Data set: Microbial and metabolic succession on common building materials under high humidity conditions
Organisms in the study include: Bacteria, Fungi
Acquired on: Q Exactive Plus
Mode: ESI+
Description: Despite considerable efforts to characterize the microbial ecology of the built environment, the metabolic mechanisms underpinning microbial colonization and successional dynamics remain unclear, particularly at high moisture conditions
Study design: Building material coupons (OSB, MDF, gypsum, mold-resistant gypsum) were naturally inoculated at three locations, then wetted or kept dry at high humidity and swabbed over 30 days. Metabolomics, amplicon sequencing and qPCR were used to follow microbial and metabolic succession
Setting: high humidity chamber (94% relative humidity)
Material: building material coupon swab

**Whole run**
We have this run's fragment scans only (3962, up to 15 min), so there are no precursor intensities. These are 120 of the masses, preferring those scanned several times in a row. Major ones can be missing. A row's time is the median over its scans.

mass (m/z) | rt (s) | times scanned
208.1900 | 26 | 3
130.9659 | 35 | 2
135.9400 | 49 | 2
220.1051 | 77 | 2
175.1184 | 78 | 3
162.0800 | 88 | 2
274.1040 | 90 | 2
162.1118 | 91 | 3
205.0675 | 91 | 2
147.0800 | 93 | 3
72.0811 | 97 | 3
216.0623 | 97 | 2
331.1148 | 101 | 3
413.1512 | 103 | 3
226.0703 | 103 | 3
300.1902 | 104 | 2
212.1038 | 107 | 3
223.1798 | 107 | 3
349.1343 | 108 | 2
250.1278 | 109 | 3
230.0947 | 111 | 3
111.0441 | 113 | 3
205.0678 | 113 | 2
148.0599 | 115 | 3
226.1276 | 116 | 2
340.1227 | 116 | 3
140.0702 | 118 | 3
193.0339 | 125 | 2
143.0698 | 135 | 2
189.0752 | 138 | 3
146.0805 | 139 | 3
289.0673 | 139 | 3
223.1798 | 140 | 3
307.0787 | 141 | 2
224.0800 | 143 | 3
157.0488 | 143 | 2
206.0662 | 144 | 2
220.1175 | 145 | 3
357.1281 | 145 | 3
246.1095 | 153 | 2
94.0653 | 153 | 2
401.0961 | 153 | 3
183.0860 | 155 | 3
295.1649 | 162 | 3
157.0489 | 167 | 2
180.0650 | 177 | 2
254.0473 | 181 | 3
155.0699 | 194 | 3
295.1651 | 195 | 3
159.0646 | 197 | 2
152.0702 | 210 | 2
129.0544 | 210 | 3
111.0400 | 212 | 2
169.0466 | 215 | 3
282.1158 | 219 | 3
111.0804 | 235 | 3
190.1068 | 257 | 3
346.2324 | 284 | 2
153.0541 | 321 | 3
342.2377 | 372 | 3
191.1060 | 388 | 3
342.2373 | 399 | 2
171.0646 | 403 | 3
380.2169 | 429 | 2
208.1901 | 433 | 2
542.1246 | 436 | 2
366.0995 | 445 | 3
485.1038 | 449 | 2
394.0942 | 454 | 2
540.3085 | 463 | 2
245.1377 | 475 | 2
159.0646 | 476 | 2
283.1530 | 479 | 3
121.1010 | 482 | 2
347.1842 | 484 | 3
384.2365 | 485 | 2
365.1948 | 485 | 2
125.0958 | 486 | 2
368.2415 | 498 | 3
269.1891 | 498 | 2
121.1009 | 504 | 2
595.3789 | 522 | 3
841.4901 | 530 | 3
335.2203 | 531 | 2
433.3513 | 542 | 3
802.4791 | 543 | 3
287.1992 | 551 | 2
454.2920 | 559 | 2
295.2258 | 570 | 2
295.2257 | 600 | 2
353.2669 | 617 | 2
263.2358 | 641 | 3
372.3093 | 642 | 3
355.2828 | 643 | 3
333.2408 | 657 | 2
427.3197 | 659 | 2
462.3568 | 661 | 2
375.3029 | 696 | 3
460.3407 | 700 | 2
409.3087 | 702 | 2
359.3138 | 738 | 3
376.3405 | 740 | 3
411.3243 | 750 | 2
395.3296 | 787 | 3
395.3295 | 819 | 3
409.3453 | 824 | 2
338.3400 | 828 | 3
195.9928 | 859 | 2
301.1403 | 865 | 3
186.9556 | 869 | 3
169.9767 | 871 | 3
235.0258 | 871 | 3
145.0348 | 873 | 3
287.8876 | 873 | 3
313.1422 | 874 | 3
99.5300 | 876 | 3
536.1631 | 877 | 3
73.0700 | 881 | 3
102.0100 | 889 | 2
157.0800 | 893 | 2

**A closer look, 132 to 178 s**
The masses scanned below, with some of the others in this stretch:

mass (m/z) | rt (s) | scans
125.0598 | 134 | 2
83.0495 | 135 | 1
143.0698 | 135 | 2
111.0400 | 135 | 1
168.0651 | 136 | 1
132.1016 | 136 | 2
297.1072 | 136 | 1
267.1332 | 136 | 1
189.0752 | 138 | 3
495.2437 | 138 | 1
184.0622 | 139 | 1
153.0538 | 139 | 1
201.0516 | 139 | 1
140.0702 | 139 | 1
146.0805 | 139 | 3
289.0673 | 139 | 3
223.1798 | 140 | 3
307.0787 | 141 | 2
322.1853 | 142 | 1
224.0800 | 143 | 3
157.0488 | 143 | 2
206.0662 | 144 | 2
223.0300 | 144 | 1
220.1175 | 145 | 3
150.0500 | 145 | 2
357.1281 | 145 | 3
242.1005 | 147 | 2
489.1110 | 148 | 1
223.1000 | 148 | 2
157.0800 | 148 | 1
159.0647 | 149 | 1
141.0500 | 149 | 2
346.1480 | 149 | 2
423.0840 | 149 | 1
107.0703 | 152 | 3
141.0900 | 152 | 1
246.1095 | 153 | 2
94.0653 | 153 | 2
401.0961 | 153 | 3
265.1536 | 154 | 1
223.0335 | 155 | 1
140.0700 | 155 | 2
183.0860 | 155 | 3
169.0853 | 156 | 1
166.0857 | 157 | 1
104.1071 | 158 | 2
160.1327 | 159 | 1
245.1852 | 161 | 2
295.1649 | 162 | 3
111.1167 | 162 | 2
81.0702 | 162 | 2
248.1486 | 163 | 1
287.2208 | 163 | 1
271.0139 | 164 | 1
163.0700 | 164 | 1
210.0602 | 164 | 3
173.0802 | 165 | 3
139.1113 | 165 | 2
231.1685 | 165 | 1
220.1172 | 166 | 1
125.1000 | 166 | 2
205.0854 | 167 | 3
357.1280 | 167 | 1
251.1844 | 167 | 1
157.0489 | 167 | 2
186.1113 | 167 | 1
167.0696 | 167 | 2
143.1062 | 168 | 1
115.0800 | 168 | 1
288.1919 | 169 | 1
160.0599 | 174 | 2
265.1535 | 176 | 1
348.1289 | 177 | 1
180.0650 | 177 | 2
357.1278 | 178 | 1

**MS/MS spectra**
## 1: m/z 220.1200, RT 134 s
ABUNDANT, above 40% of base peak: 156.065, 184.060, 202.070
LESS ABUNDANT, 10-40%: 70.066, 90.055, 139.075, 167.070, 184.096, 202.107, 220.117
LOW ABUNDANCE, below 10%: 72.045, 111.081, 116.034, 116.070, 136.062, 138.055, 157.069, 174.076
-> Fragments with one fitting formula: 90.055 C3H8NO2+, 72.045 C3H6NO+, 70.066 C4H8N+. Formula: undetermined. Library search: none.

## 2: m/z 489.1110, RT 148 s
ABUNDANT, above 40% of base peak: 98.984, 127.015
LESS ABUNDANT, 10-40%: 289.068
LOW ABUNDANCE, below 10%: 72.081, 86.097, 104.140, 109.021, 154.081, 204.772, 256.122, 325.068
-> Fragments with one fitting formula: 86.097 C5H12N+, 72.081 C4H10N+. Formula: undetermined. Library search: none.

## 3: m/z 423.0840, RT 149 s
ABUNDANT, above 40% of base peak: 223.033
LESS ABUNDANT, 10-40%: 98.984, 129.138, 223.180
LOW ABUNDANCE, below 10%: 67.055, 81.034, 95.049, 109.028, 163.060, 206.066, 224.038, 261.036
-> Fragments with one fitting formula: 129.138 C7H17N2+, 109.028 C6H5O2+, 95.049 C6H7O+, 81.034 C5H5O+. Formula: undetermined. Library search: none.

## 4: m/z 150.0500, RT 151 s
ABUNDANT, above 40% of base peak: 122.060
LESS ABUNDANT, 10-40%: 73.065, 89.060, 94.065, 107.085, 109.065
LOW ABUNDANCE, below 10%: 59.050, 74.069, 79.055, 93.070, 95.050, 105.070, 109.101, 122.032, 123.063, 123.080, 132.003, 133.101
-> Fragments with one fitting formula: 105.070 C8H9+. Formula: undetermined. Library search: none.

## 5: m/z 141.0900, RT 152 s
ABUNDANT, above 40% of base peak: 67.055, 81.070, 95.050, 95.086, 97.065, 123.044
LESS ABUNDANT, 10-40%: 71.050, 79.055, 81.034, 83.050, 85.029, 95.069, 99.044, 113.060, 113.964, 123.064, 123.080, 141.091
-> Likely formula C8H12O2 ([M+H]+, ion C8H13O2+).
Fragment ions:
  m/z 67.055 C5H7+ loss of C3H6O2
  m/z 71.050 C4H7O+ loss of C4H6O
  m/z 79.055 C6H7+ loss of C2H6O2
  m/z 81.034 C5H5O+ loss of C3H8O
  m/z 81.070 C6H9+ loss of C2H4O2
  m/z 83.050 C5H7O+ loss of C3H6O
  m/z 85.029 C4H5O2+ loss of C4H8
  m/z 95.050 C6H7O+ loss of C2H6O
  m/z 95.086 C7H11+ loss of CH2O2
  m/z 97.065 C6H9O+ loss of C2H4O
  m/z 99.044 C5H7O2+ loss of C3H6
  m/z 113.060 C6H9O2+ loss of C2H4
  m/z 123.080 C8H11O+ loss of H2O
  m/z 141.091 C8H13O2+ (precursor)

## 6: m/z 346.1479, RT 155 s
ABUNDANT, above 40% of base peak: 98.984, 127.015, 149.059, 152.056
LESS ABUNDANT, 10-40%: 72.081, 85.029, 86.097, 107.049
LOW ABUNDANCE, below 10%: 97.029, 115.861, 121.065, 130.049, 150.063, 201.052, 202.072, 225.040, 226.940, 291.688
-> [M+NH4]+ of C15H20O8; a weak lead is Dihydromelilotoside, O=C(O)CCc1ccccc1OC1OC(CO)C(O)C(O)C1O or something close to it.

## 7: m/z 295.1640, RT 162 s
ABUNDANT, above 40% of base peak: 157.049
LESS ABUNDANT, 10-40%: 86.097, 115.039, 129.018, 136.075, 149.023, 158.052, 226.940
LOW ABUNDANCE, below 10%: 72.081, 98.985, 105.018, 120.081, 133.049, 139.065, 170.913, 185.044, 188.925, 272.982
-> Best ion formula, uncertain: C15H23N2O4+.
Fragment ions:
  m/z 86.097 C5H12N+
  m/z 115.039 C5H7O3+
  m/z 129.018 C5H5O4+
  m/z 133.049 C5H9O4+
  m/z 136.075 C8H10NO+
  m/z 149.023 C8H5O3+
  m/z 157.049 C7H9O4+
Chance of each structure for C15H22N2O4 [M+H]+:
  H-Tyr-Ile-OH, CCC(C)C(NC(=O)C(N)Cc1ccc(O)cc1)C(=O)O (10%)
  H-Tyr-Leu-OH, CC(C)CC(NC(=O)C(N)Cc1ccc(O)cc1)C(=O)O (9%)
  none of these (81%)

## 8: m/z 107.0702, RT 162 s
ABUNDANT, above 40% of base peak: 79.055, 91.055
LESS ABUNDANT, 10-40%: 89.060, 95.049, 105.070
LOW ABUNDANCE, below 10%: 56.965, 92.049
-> Ion formula C4H11O3+; adduct and structure open. This scan alone may not settle the call. Some main peaks are unassigned, so the spectrum may be mixed.

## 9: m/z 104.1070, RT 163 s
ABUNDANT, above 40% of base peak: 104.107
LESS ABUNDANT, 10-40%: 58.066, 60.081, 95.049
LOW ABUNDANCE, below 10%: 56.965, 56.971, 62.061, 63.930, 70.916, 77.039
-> [M]+ of C5H14NO, probably Choline, C[N+](C)(C)CCO.
Fragment ions:
  m/z 58.066 C3H8N+ dimethyliminium
  m/z 60.081 C3H10N+ protonated trimethylamine
  m/z 62.061 C2H8NO+ loss of C3H6
  m/z 104.107 C5H14NO+ (precursor)
Chance of each structure for C5H14NO [M]+:
  Choline, C[N+](C)(C)CCO (72%)
  none of these (28%)

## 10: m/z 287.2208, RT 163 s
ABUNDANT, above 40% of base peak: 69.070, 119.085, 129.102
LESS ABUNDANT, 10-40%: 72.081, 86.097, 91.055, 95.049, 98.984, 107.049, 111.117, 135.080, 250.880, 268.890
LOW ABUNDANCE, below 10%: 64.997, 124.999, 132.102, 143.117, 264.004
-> Fragments with one fitting formula: 111.117 C8H15+, 86.097 C5H12N+, 72.081 C4H10N+, 69.070 C5H9+. Formula: undetermined. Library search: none.

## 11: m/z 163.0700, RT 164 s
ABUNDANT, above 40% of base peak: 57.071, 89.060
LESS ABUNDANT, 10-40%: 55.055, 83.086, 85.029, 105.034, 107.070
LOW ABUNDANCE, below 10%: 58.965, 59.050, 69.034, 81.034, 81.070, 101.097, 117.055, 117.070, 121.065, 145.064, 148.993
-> Fragments with one fitting formula: 107.070 C4H11O3+, 89.060 C4H9O2+, 85.029 C4H5O2+. Formula: undetermined. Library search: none.

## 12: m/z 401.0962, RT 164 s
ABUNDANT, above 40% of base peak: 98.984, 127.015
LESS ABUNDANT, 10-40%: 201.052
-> Best ion formula, uncertain: C10H27O12P2+.
Fragment ions:
  m/z 98.984 H4O4P+
  m/z 127.015 C2H8O4P+
  m/z 201.052 C5H14O6P+

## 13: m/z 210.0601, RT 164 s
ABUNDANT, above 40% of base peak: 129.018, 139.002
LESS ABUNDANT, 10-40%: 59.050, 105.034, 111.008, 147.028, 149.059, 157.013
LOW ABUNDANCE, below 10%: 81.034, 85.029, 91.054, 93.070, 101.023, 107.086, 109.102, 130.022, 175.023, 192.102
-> [M+NH4]+ of C6H8O7, probably Citric acid, O=C(O)CC(O)(CC(=O)O)C(=O)O. Likely class: Carboxylic acids and derivatives.
Fragment ions:
  m/z 59.050 C3H7O+
  m/z 81.034 C5H5O+
  m/z 85.029 C4H5O2+
  m/z 111.008 C5H3O3+
  m/z 129.018 C5H5O4+
  m/z 147.028 C5H7O5+ loss of CH5NO2
  m/z 157.013 C6H5O5+ loss of 2 H2O + NH3
  m/z 175.023 C6H7O6+ loss of H2O + NH3
Chance of each structure for C6H8O7 [M+NH4]+:
  Citric acid, O=C(O)CC(O)(CC(=O)O)C(=O)O (83%)
  none of these (17%)

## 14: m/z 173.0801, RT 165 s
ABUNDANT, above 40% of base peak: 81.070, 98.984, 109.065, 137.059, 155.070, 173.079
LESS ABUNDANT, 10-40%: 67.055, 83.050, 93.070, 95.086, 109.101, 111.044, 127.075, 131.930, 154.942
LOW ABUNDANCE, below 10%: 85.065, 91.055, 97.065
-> Precursor loses H2O to 155.070, 2 H2O to 137.059, CH2O2 to 127.075, CH2O2 + H2O to 109.065. Fragments with one fitting formula: 127.075 C7H11O2+, 111.044 C6H7O2+, 109.065 C7H9O+, 97.065 C6H9O+, 95.086 C7H11+, 93.070 C7H9+, 85.065 C5H9O+, 83.050 C5H7O+, 81.070 C6H9+, 67.055 C5H7+. Formula: undetermined. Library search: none.

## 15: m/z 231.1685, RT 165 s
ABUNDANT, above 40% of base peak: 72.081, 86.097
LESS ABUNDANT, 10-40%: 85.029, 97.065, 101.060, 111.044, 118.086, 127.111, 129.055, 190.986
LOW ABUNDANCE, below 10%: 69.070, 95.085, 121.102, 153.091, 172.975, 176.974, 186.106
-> Best ion formula, uncertain: C11H23N2O3+. This scan alone may not settle the call.
Fragment ions:
  m/z 69.070 C5H9+
  m/z 72.081 C4H10N+
  m/z 85.029 C4H5O2+
  m/z 86.097 C5H12N+
  m/z 95.085 C7H11+
  m/z 97.065 C6H9O+
  m/z 101.060 C5H9O2+
  m/z 111.044 C6H7O2+
  m/z 118.086 C5H12NO2+
  m/z 121.102 C9H13+
  m/z 127.111 C8H15O+
  m/z 129.055 C6H9O3+
  m/z 153.091 C9H13O2+
Chance of each structure for C11H22N2O3 [M+H]+:
  H-Ile-Val-OH, CCC(C)C(N)C(=O)NC(C(=O)O)C(C)C (33%)
  Leucylvaline, CC(C)CC(N)C(=O)NC(C(=O)O)C(C)C (4%)
  none of these (63%)

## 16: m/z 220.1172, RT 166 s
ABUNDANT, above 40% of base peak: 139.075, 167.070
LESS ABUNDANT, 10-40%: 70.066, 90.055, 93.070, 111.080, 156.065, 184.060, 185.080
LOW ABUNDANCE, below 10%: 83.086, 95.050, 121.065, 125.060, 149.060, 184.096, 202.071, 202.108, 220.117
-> Ion formula C9H18NO5+; adduct and structure open.
Fragment ions:
  m/z 83.086 C6H11+
  m/z 93.070 C7H9+
  m/z 95.050 C6H7O+
  m/z 111.080 C7H11O+
  m/z 121.065 C8H9O+
  m/z 125.060 C7H9O2+
  m/z 139.075 C8H11O2+
  m/z 149.060 C9H9O2+
  m/z 156.065 C7H10NO3+
  m/z 167.070 C9H11O3+ loss of 2 H2O + NH3
  m/z 184.096 C9H14NO3+ loss of 2 H2O
  m/z 185.080 C9H13O4+ loss of H2O + NH3
  m/z 202.108 C9H16NO4+ loss of H2O
  m/z 220.117 C9H18NO5+ (precursor)

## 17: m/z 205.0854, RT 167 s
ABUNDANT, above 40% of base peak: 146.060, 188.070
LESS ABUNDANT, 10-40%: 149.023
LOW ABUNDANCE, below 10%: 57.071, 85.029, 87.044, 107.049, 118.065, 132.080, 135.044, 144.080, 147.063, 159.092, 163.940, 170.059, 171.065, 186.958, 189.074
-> Best ion formula, uncertain: C12H13O3+. This scan alone may not settle the call. Some main peaks are unassigned, so the spectrum may be mixed.

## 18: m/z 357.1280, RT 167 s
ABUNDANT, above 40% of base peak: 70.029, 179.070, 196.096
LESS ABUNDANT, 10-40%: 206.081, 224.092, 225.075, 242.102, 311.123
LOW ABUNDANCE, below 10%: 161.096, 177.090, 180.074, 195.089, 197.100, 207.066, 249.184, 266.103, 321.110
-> Best ion formula, uncertain: C15H21N2O8+.
Fragment ions:
  m/z 70.029 C3H4NO+
  m/z 179.070 C10H11O3+
  m/z 196.096 C10H14NO3+
  m/z 206.081 C11H12NO3+
  m/z 224.092 C11H14NO4+
  m/z 225.075 C11H13O5+
  m/z 242.102 C11H16NO5+
  m/z 311.123 C14H19N2O6+ loss of CH2O2

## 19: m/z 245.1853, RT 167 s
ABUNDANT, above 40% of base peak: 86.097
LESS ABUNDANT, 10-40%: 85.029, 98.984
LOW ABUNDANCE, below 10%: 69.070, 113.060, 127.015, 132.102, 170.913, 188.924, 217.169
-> [M+H]+ of C12H24N2O3; a weak lead is Leucylleucine, CC(C)CC(N)C(=O)NC(CC(C)C)C(=O)O or something close to it. Likely class: Carboxylic acids and derivatives.
Fragment ions:
  m/z 69.070 C5H9+
  m/z 85.029 C4H5O2+
  m/z 86.097 C5H12N+

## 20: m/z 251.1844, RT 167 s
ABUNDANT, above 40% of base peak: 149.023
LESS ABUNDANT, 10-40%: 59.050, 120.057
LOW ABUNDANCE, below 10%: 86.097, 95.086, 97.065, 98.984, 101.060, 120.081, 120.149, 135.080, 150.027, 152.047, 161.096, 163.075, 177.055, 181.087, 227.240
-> Best ion formula, uncertain: C12H27O5+. This spectrum alone may not be enough to confirm it. Some main peaks are unassigned, so the spectrum may be mixed.

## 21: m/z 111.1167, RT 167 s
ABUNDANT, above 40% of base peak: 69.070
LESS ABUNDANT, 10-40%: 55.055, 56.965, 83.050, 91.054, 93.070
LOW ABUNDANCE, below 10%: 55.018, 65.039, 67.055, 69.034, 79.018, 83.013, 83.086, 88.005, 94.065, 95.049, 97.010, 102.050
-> Ion formula C8H15+; adduct and structure open.
Fragment ions:
  m/z 55.055 C4H7+ loss of C4H8
  m/z 67.055 C5H7+ loss of C3H8
  m/z 69.070 C5H9+ loss of C3H6
  m/z 83.086 C6H11+ loss of C2H4

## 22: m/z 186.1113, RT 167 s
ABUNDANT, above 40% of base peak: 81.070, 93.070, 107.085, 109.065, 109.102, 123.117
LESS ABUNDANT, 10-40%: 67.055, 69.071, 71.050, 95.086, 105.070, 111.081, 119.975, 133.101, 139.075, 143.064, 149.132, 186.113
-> Best ion formula, uncertain: C9H16NO3+.
Fragment ions:
  m/z 67.055 C5H7+
  m/z 69.071 C5H9+
  m/z 71.050 C4H7O+
  m/z 81.070 C6H9+
  m/z 93.070 C7H9+ loss of C2H7NO3
  m/z 95.086 C7H11+ loss of C2H5NO3
  m/z 105.070 C8H9+
  m/z 107.085 C8H11+ loss of CH5NO3
  m/z 109.065 C7H9O+ loss of C2H7NO2
  m/z 109.102 C8H13+ loss of CH3NO3
  m/z 111.081 C7H11O+ loss of C2H5NO2
  m/z 139.075 C8H11O2+ loss of CH5NO
  m/z 186.113 C9H16NO3+ (precursor)

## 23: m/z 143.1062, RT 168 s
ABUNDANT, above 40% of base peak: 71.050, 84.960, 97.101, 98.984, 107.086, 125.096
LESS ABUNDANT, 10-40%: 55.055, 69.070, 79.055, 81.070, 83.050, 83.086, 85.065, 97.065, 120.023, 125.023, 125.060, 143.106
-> Likely formula C8H14O2 ([M+H]+, ion C8H15O2+).
Fragment ions:
  m/z 55.055 C4H7+ loss of C4H8O2
  m/z 69.070 C5H9+ loss of C3H6O2
  m/z 71.050 C4H7O+ loss of C4H8O
  m/z 79.055 C6H7+
  m/z 81.070 C6H9+ loss of C2H6O2
  m/z 83.050 C5H7O+ loss of C3H8O
  m/z 83.086 C6H11+ loss of C2H4O2
  m/z 85.065 C5H9O+ loss of C3H6O
  m/z 97.065 C6H9O+ loss of C2H6O
  m/z 97.101 C7H13+ loss of CH2O2
  m/z 107.086 C8H11+ loss of 2 H2O
  m/z 125.096 C8H13O+ loss of H2O
  m/z 143.106 C8H15O2+ (precursor)

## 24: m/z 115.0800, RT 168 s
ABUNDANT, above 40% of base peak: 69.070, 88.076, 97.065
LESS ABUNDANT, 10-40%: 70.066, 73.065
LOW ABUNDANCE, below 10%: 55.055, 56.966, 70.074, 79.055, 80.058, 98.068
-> Formula: undetermined. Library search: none.

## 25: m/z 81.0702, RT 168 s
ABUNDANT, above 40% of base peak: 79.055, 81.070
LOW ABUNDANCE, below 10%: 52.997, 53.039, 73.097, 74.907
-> Precursor loses C2H4 to 53.039. Fragments with one fitting formula: 79.055 C6H7+, 53.039 C4H5+. Formula: undetermined. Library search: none.

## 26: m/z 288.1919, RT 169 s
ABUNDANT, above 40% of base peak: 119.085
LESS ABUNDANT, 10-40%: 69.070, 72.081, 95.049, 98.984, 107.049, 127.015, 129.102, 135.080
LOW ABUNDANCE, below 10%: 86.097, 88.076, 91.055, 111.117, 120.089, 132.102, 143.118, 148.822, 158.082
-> Best ion formula, uncertain: C13H26N3O4+.
Fragment ions:
  m/z 69.070 C5H9+
  m/z 72.081 C4H10N+
  m/z 86.097 C5H12N+
  m/z 91.055 C7H7+
  m/z 95.049 C6H7O+
  m/z 107.049 C7H7O+
  m/z 111.117 C8H15+
  m/z 119.085 C9H11+
  m/z 129.102 C6H13N2O+
  m/z 135.080 C9H11O+

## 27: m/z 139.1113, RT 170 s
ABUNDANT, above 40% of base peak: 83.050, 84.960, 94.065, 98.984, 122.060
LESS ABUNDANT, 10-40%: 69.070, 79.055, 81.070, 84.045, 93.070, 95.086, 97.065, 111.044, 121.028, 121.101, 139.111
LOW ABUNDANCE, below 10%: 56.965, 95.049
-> Ion formula C9H15O+; adduct and structure open. Some main peaks are unassigned, so the spectrum may be mixed.

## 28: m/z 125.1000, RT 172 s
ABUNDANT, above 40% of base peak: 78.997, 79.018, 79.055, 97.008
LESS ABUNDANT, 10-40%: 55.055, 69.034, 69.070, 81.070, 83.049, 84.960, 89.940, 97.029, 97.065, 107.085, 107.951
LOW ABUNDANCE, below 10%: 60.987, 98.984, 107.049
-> Formula: undetermined. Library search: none.

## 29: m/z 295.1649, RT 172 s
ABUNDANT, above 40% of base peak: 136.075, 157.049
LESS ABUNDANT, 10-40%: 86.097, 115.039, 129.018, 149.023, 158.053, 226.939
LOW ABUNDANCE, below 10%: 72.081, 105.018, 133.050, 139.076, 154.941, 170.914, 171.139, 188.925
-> Best ion formula, uncertain: C15H23N2O4+.
Fragment ions:
  m/z 86.097 C5H12N+
  m/z 115.039 C5H7O3+
  m/z 129.018 C5H5O4+
  m/z 133.050 C5H9O4+
  m/z 136.075 C8H10NO+
  m/z 149.023 C8H5O3+
  m/z 157.049 C7H9O4+
Chance of each structure for C15H22N2O4 [M+H]+:
  H-Tyr-Ile-OH, CCC(C)C(NC(=O)C(N)Cc1ccc(O)cc1)C(=O)O (10%)
  H-Tyr-Leu-OH, CC(C)CC(NC(=O)C(N)Cc1ccc(O)cc1)C(=O)O (9%)
  none of these (81%)

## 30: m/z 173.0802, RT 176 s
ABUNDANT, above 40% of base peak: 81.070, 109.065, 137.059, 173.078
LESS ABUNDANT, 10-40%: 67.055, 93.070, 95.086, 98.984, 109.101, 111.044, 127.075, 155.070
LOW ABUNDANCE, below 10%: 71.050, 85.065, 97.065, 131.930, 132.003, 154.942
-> Best ion formula, uncertain: C8H13O4+.
Fragment ions:
  m/z 67.055 C5H7+
  m/z 71.050 C4H7O+
  m/z 81.070 C6H9+ loss of C2H4O4
  m/z 85.065 C5H9O+ loss of C3H4O3
  m/z 93.070 C7H9+ loss of CH4O4
  m/z 95.086 C7H11+ loss of CH2O4
  m/z 97.065 C6H9O+ loss of C2H4O3
  m/z 109.065 C7H9O+ loss of CH2O2 + H2O
  m/z 111.044 C6H7O2+ loss of C2H6O2
  m/z 127.075 C7H11O2+ loss of CH2O2
  m/z 137.059 C8H9O2+ loss of 2 H2O
  m/z 155.070 C8H11O3+ loss of H2O

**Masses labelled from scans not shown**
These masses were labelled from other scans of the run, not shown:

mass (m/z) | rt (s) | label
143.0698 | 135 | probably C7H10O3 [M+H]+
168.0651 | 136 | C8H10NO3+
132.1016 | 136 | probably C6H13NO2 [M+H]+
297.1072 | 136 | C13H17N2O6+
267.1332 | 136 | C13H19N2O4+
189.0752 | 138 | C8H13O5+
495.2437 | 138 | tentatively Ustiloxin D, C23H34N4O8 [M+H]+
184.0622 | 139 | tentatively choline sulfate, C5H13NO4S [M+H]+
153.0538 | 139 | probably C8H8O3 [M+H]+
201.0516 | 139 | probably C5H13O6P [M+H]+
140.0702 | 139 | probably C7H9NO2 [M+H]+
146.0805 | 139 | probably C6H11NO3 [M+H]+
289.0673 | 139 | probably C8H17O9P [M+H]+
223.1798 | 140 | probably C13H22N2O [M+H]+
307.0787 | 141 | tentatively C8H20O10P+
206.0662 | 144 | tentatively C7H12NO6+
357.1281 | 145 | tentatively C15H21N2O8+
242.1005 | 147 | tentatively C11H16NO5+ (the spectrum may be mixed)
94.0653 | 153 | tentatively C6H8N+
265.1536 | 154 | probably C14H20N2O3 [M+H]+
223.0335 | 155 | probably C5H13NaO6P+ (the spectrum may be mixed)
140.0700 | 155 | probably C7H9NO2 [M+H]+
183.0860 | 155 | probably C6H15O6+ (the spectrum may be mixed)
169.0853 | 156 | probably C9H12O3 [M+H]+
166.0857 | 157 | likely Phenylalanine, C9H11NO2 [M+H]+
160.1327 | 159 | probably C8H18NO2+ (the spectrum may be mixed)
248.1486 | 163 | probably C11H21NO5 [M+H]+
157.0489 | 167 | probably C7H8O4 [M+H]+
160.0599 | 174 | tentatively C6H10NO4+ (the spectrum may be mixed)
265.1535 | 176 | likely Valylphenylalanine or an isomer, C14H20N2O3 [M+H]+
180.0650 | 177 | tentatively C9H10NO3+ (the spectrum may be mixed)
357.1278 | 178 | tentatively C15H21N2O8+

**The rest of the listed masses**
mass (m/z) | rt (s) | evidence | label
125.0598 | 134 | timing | probably [M+H-H2O]+ of the molecule that gives 143.0698 (C7H10O3)
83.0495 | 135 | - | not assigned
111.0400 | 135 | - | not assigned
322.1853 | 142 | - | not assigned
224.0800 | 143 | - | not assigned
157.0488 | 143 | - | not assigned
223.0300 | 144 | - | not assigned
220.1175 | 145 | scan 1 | not assigned
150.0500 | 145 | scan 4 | not assigned
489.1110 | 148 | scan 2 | not assigned
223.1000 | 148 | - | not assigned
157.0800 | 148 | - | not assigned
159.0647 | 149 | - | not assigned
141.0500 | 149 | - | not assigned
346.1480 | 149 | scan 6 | tentatively Dihydromelilotoside or an isomer, C15H20O8 [M+NH4]+
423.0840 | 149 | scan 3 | not assigned
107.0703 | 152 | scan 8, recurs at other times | probably C4H11O3+ (the spectrum may be mixed) (perhaps background, or a peak's tail)
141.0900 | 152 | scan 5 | probably C8H12O2 [M+H]+
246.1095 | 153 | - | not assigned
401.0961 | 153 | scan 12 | tentatively C10H27O12P2+
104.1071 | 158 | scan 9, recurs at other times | likely Choline, C5H14NO [M]+ (perhaps background, or a peak's tail)
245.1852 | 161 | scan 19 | tentatively Leucylleucine or an isomer, C12H24N2O3 [M+H]+
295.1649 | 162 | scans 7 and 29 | tentatively C15H23N2O4+
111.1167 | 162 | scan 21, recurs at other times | C8H15+ (perhaps background, or a peak's tail)
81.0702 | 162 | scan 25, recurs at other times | not assigned (perhaps background, or a peak's tail)
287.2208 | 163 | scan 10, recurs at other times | not assigned (perhaps background, or a peak's tail)
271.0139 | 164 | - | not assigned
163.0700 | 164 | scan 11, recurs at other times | not assigned (perhaps background, or a peak's tail)
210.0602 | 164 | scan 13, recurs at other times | likely Citric acid, C6H8O7 [M+NH4]+ (perhaps background, or a peak's tail)
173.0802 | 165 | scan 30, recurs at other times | tentatively C8H13O4+ (perhaps background, or a peak's tail)
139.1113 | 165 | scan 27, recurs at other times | probably C9H15O+ (the spectrum may be mixed) (perhaps background, or a peak's tail)
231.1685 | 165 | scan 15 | tentatively C11H23N2O3+
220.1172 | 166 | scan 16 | C9H18NO5+
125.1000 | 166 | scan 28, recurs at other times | not assigned (perhaps background, or a peak's tail)
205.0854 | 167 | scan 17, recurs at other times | tentatively C12H13O3+ (the spectrum may be mixed) (perhaps background, or a peak's tail)
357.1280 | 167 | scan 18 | tentatively C15H21N2O8+
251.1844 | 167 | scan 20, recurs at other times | tentatively C12H27O5+ (the spectrum may be mixed) (perhaps background, or a peak's tail)
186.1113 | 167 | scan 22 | tentatively C9H16NO3+
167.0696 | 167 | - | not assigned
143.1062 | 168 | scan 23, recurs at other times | probably C8H14O2 [M+H]+ (perhaps background, or a peak's tail)
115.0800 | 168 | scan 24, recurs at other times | not assigned (perhaps background, or a peak's tail)
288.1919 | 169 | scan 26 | tentatively C13H26N3O4+
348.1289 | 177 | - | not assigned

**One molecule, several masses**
- At 135 s, 2 masses probably come from one molecule, C7H10O3: 143.0698 [M+H]+ and 125.0598 [M+H-H2O]+.